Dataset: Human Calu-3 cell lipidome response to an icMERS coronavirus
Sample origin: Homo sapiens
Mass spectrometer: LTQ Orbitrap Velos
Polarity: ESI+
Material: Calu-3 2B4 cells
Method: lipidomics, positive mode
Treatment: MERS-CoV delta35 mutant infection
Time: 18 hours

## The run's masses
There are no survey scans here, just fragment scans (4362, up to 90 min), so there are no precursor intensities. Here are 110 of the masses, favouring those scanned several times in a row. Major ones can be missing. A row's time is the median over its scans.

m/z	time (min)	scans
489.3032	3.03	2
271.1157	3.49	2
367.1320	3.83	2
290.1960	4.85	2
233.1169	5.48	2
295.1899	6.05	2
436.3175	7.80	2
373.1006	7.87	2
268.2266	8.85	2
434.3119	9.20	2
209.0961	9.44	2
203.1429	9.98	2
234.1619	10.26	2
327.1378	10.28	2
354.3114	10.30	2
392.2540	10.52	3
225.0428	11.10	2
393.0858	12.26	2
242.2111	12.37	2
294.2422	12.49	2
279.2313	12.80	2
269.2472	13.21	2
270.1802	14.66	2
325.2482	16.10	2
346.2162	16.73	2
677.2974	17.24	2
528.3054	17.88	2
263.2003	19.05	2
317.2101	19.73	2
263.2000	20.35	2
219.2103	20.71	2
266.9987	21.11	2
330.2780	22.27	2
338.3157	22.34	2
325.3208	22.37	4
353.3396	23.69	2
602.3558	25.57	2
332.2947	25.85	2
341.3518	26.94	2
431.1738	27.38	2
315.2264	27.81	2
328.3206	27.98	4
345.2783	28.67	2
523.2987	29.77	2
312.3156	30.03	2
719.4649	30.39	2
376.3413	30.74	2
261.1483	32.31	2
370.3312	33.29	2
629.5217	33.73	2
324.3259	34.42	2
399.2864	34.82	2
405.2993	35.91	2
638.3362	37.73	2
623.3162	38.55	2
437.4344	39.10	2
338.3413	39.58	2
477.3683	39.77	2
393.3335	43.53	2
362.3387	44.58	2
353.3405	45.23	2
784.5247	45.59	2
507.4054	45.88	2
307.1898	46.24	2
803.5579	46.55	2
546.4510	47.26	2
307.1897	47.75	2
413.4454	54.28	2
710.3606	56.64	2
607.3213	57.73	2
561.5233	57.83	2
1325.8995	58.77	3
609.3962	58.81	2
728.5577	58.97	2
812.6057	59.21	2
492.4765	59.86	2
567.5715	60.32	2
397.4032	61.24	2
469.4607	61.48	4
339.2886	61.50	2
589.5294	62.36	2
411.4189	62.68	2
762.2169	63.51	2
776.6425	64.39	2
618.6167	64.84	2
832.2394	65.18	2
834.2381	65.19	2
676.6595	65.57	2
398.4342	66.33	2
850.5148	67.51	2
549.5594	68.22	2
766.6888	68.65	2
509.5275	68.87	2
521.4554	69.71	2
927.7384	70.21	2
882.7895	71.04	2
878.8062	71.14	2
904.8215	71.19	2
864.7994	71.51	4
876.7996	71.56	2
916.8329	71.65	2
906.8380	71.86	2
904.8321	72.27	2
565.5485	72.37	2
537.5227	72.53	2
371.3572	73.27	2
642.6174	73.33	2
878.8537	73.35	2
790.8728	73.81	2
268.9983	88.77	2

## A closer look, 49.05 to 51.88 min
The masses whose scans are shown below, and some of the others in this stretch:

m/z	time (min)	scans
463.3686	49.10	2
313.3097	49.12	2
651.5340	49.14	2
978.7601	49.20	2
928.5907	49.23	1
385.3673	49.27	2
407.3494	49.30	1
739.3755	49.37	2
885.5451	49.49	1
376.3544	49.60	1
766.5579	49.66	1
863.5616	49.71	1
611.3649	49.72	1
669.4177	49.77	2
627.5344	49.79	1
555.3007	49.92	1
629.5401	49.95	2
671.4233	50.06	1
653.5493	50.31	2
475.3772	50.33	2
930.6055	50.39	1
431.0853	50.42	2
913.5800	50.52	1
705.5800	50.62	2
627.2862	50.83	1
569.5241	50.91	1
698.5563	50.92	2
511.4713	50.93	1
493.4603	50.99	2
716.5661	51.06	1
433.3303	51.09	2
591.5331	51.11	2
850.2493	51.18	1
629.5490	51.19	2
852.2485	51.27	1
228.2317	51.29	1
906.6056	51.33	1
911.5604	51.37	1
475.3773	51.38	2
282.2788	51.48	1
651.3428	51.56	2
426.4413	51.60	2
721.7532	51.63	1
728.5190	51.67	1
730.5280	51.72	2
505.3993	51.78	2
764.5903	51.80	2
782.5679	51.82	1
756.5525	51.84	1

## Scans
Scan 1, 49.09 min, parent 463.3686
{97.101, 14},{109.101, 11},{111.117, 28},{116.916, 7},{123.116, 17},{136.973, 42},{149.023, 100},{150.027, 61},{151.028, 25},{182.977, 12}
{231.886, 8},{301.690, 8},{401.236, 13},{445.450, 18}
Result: Small ions: 111.117 C8H15+, 109.101 C8H13+, 97.101 C7H13+.

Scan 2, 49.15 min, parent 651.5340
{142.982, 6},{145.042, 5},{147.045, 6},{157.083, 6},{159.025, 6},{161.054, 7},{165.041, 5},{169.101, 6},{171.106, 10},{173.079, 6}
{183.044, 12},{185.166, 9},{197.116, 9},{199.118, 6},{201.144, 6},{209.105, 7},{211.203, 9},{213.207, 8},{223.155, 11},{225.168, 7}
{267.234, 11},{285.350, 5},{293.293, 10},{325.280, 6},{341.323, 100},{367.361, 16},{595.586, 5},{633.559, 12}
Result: Composition C43H71O4+; not identified further. This scan alone may not settle the call.

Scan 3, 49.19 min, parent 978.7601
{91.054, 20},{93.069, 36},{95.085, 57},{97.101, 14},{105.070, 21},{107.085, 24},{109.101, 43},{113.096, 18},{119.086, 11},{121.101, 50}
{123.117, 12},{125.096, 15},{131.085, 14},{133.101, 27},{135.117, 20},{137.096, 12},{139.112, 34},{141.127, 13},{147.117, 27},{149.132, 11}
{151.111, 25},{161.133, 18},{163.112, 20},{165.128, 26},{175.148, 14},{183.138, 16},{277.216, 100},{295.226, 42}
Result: C57H104NO11+; most likely C57H100O11 as [M+NH4]+. No structure assigned. (p = 0.76). Class: Glycerolipids.
Assigned peaks: 91.054 C7H7+; 93.069 C7H9+; 95.085 C7H11+; 97.101 C7H13+; 105.070 C8H9+; 107.085 C8H11+; 109.101 C8H13+; 113.096 C7H13O+; 119.086 C9H11+; 121.101 C9H13+; 123.117 C9H15+; 125.096 C8H13O+; 131.085 C10H11+; 133.101 C10H13+; 135.117 C10H15+; 137.096 C9H13O+; 139.112 C9H15O+; 141.127 C9H17O+; 147.117 C11H15+; 149.132 C11H17+; 151.111 C10H15O+; 161.133 C12H17+; 163.112 C11H15O+; 165.128 C11H17O+; 175.148 C13H19+; 183.138 C11H19O2+; 277.216 C18H29O2+; 295.226 C18H31O3+

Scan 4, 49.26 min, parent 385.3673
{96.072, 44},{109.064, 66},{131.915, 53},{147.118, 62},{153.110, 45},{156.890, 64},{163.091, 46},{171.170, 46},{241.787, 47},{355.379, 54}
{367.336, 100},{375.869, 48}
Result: Tentative composition C24H49O3+. This ion alone may not settle the call.

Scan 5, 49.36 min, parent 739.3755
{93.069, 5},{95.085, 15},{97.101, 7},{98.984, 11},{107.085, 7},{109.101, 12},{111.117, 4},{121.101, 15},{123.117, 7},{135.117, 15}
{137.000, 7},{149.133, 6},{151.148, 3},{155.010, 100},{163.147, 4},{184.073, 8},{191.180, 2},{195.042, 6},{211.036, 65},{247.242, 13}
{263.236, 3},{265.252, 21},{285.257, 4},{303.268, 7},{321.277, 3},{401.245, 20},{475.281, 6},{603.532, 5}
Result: Small ions: 149.133 C11H17+, 135.117 C10H15+, 123.117 C9H15+, 121.101 C9H13+, 109.101 C8H13+, 107.085 C8H11+, 97.101 C7H13+, 95.085 C7H11+, 93.069 C7H9+.

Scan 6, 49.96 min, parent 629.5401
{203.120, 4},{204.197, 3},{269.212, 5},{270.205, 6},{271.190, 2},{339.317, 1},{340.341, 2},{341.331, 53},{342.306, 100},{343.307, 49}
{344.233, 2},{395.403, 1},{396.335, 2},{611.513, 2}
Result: Tentative composition C41H71O4+. What was isolated is the M+2 isotope of that ion.

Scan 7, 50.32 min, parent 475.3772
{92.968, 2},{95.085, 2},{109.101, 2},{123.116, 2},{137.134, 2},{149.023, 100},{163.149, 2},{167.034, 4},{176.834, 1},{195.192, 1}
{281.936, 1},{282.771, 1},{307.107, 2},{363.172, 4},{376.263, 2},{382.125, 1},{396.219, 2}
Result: C30H51O4+; most likely C30H50O4 as [M+H]+. No structure assigned. (p = 0.95). Class: Benzene and substituted derivatives.
Assigned peaks: 149.023 C8H5O3+; 167.034 C8H7O4+

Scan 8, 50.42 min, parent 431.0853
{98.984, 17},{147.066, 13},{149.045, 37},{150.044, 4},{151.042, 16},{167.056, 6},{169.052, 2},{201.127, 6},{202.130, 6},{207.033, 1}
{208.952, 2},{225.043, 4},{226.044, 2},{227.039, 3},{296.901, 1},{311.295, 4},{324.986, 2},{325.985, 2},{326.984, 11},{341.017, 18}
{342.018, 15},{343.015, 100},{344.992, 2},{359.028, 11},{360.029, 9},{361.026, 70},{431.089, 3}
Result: Reads as metal adduct ion. (p = 0.54)

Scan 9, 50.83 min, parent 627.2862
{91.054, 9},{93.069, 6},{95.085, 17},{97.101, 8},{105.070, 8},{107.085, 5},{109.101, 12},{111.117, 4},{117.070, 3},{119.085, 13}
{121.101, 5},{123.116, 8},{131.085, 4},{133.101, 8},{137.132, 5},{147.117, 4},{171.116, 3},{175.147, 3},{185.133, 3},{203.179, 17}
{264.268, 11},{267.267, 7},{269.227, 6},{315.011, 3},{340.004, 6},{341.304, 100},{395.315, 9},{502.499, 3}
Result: Small ions: 133.101 C10H13+, 123.116 C9H15+, 119.085 C9H11+, 109.101 C8H13+, 105.070 C8H9+, 97.101 C7H13+, 95.085 C7H11+, 93.069 C7H9+, 91.054 C7H7+. Ranked ion formulas (unconfirmed): C28H43N4O12+, score 0.09.

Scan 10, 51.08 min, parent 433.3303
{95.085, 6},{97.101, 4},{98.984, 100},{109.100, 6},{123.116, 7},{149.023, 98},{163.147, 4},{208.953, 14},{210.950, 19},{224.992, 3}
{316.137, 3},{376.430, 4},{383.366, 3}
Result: Tentative composition C27H45O4+.

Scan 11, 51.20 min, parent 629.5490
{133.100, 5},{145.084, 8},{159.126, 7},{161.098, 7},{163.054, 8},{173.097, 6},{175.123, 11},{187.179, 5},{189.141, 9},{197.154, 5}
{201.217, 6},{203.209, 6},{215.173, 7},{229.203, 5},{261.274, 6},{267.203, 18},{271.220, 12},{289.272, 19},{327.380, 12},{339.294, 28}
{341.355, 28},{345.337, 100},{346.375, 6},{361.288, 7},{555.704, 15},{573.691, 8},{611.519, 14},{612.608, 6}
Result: Tentative composition C41H73O4+.

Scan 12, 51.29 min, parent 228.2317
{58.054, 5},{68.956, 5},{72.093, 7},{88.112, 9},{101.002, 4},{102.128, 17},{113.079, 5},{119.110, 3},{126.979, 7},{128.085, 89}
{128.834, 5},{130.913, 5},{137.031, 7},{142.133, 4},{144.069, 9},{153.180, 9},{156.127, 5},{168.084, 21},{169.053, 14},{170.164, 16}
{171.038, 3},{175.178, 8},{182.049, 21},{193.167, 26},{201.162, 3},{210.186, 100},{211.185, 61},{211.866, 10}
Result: Small ions: 102.128 C6H16N+, 88.112 C5H14N+.

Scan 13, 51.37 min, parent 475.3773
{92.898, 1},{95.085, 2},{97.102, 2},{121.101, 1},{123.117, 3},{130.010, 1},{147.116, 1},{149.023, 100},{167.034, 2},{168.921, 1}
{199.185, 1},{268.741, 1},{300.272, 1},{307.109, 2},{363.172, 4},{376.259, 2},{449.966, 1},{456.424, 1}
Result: C30H51O4+; most likely C30H50O4 as [M+H]+. No structure assigned. (p = 0.95). Class: Benzene and substituted derivatives.
Assigned peaks: 149.023 C8H5O3+

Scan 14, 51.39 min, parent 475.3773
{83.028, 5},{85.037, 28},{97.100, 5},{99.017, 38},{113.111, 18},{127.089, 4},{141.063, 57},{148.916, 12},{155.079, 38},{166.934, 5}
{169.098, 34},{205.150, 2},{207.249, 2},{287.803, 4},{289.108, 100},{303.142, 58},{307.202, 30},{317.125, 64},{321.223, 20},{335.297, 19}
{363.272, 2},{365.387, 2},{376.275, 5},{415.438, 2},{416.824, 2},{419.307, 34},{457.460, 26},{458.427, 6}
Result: Composition C30H51O4+; not identified further. This scan alone may not settle the call. Much of the strong signal is not assigned to this ion.

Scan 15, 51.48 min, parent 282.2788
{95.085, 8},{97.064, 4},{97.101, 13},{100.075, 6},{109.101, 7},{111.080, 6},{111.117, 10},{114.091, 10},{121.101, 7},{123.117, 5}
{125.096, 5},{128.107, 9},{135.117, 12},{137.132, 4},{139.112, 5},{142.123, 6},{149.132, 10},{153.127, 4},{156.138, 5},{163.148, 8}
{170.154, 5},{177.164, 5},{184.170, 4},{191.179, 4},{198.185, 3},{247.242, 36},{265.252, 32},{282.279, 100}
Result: Tentatively the lipid FA 18:1 amide (C18H35NO, [M+H]+). (p = 0.61).
Assigned peaks: 95.085 C7H11+; 97.064 C6H9O+; 97.101 C7H13+; 100.075 C5H10NO+; 109.101 C8H13+; 111.080 C7H11O+; 111.117 C8H15+; 114.091 C6H12NO+; 121.101 C9H13+; 123.117 C9H15+; 125.096 C8H13O+; 128.107 C7H14NO+; 135.117 C10H15+; 137.132 C10H17+; 139.112 C9H15O+; 142.123 C8H16NO+; 149.132 C11H17+; 153.127 C10H17O+; 156.138 C9H18NO+; 170.154 C10H20NO+; 184.170 C11H22NO+; 198.185 C12H24NO+; 247.242 C18H31+; 265.252 C18H33O+; 282.279 C18H36NO+ precursor

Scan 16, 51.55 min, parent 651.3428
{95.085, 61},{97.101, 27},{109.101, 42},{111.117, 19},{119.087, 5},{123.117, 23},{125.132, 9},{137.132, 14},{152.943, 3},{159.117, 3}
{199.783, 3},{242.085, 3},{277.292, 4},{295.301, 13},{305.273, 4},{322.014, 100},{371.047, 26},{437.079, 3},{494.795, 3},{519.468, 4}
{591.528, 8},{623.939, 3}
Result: Small ions: 137.132 C10H17+, 125.132 C9H17+, 123.117 C9H15+, 111.117 C8H15+, 109.101 C8H13+, 97.101 C7H13+, 95.085 C7H11+.

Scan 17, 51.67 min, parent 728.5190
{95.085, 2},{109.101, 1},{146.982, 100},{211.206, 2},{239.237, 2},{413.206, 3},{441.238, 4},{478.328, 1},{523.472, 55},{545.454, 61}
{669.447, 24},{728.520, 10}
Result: C38H76NNaO8P+; most likely C38H76NO8P as [M+Na]+. No structure assigned. (p = 0.90). Class: Glycerophospholipids.
Assigned peaks: 146.982 C2H5NaO4P+; 523.472 C33H63O4+; 669.447 C35H67NaO8P+; 728.520 C38H76NNaO8P+ precursor

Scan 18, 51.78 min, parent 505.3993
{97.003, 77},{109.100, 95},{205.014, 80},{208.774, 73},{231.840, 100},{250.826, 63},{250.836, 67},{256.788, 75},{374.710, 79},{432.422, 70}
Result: Tentative composition C30H53N2O4+. This scan alone may not settle the call.

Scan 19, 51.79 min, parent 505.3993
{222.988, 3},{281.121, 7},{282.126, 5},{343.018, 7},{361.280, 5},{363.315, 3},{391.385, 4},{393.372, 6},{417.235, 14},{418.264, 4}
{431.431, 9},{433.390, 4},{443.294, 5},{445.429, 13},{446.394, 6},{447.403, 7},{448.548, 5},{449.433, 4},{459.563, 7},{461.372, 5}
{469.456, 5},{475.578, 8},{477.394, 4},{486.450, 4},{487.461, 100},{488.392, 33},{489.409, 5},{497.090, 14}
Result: Tentative composition C30H53N2O4+. This scan alone may not settle the call.

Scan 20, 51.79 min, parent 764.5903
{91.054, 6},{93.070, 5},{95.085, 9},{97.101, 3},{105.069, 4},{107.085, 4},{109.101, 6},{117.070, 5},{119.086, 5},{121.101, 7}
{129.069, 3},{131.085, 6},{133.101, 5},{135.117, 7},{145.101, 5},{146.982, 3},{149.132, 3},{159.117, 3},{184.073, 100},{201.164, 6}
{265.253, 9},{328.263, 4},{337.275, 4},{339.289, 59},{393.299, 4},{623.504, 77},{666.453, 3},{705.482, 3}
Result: Small ions: 135.117 C10H15+, 131.085 C10H11+, 121.101 C9H13+, 119.086 C9H11+, 117.070 C9H9+, 109.101 C8H13+, 95.085 C7H11+, 93.070 C7H9+, 91.054 C7H7+.

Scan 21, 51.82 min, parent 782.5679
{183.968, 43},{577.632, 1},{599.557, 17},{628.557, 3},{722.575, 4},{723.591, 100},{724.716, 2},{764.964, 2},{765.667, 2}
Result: Tentative composition C44H81NO8P+. Much of the strong signal is not assigned to this ion.

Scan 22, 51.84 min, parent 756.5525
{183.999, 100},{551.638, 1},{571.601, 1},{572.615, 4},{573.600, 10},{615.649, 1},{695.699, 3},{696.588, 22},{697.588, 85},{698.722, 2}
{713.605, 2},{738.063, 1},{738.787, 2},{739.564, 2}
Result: Tentative composition C42H79NO8P+. This scan alone may not settle the call.

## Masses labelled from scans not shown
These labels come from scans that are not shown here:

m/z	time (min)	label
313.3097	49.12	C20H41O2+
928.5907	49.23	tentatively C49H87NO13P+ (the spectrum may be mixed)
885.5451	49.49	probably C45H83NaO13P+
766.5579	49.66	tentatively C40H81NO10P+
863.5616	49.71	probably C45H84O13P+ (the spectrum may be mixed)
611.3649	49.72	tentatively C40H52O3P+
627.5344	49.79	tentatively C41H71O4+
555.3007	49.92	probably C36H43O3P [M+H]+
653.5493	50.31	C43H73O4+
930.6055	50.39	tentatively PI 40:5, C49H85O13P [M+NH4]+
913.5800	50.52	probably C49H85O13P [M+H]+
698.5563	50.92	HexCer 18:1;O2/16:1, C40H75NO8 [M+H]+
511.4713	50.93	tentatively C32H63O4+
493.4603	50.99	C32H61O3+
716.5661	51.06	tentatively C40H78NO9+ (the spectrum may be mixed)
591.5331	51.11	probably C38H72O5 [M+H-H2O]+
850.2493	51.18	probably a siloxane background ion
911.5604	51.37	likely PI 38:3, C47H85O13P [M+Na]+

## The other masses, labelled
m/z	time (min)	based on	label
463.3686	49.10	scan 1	unlabelled
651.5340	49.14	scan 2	probably C43H71O4+
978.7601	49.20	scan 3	probably C57H100O11 [M+NH4]+
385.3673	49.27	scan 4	tentatively C24H49O3+
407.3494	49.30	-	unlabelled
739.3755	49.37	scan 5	unlabelled
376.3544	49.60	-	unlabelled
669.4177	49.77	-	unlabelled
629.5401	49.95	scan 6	perhaps an isotope peak of C41H71O4+
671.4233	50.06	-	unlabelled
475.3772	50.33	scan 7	probably C30H50O4 [M+H]+
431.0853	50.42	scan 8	probably a metal adduct ion
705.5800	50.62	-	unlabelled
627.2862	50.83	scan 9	unlabelled
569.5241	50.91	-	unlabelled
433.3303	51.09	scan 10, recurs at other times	tentatively C27H45O4+ (perhaps background, or a peak's tail)
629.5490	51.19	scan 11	tentatively C41H73O4+
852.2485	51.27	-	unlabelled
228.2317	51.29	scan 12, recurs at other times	unlabelled (perhaps background, or a peak's tail)
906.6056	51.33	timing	probably [M+NH4]+ of the molecule that gives 911.5604 (likely PI 38:3)
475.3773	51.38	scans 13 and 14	probably C30H50O4 [M+H]+
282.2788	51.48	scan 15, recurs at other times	tentatively FA 18:1 amide, C18H35NO [M+H]+, usually a lab contaminant (perhaps background, or a peak's tail)
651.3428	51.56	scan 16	unlabelled
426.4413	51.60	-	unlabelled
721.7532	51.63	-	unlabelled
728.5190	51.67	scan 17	probably C38H76NO8P [M+Na]+
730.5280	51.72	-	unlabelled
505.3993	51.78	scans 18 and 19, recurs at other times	tentatively C30H53N2O4+ (perhaps background, or a peak's tail)
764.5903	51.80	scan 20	unlabelled
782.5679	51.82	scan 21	tentatively C44H81NO8P+ (the spectrum may be mixed)
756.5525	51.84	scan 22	tentatively C42H79NO8P+

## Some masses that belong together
- At 51.37 min, 2 masses probably come from one molecule, likely PI 38:3 (C47H85O13P): 911.5604 [M+Na]+ and 906.6056 [M+NH4]+.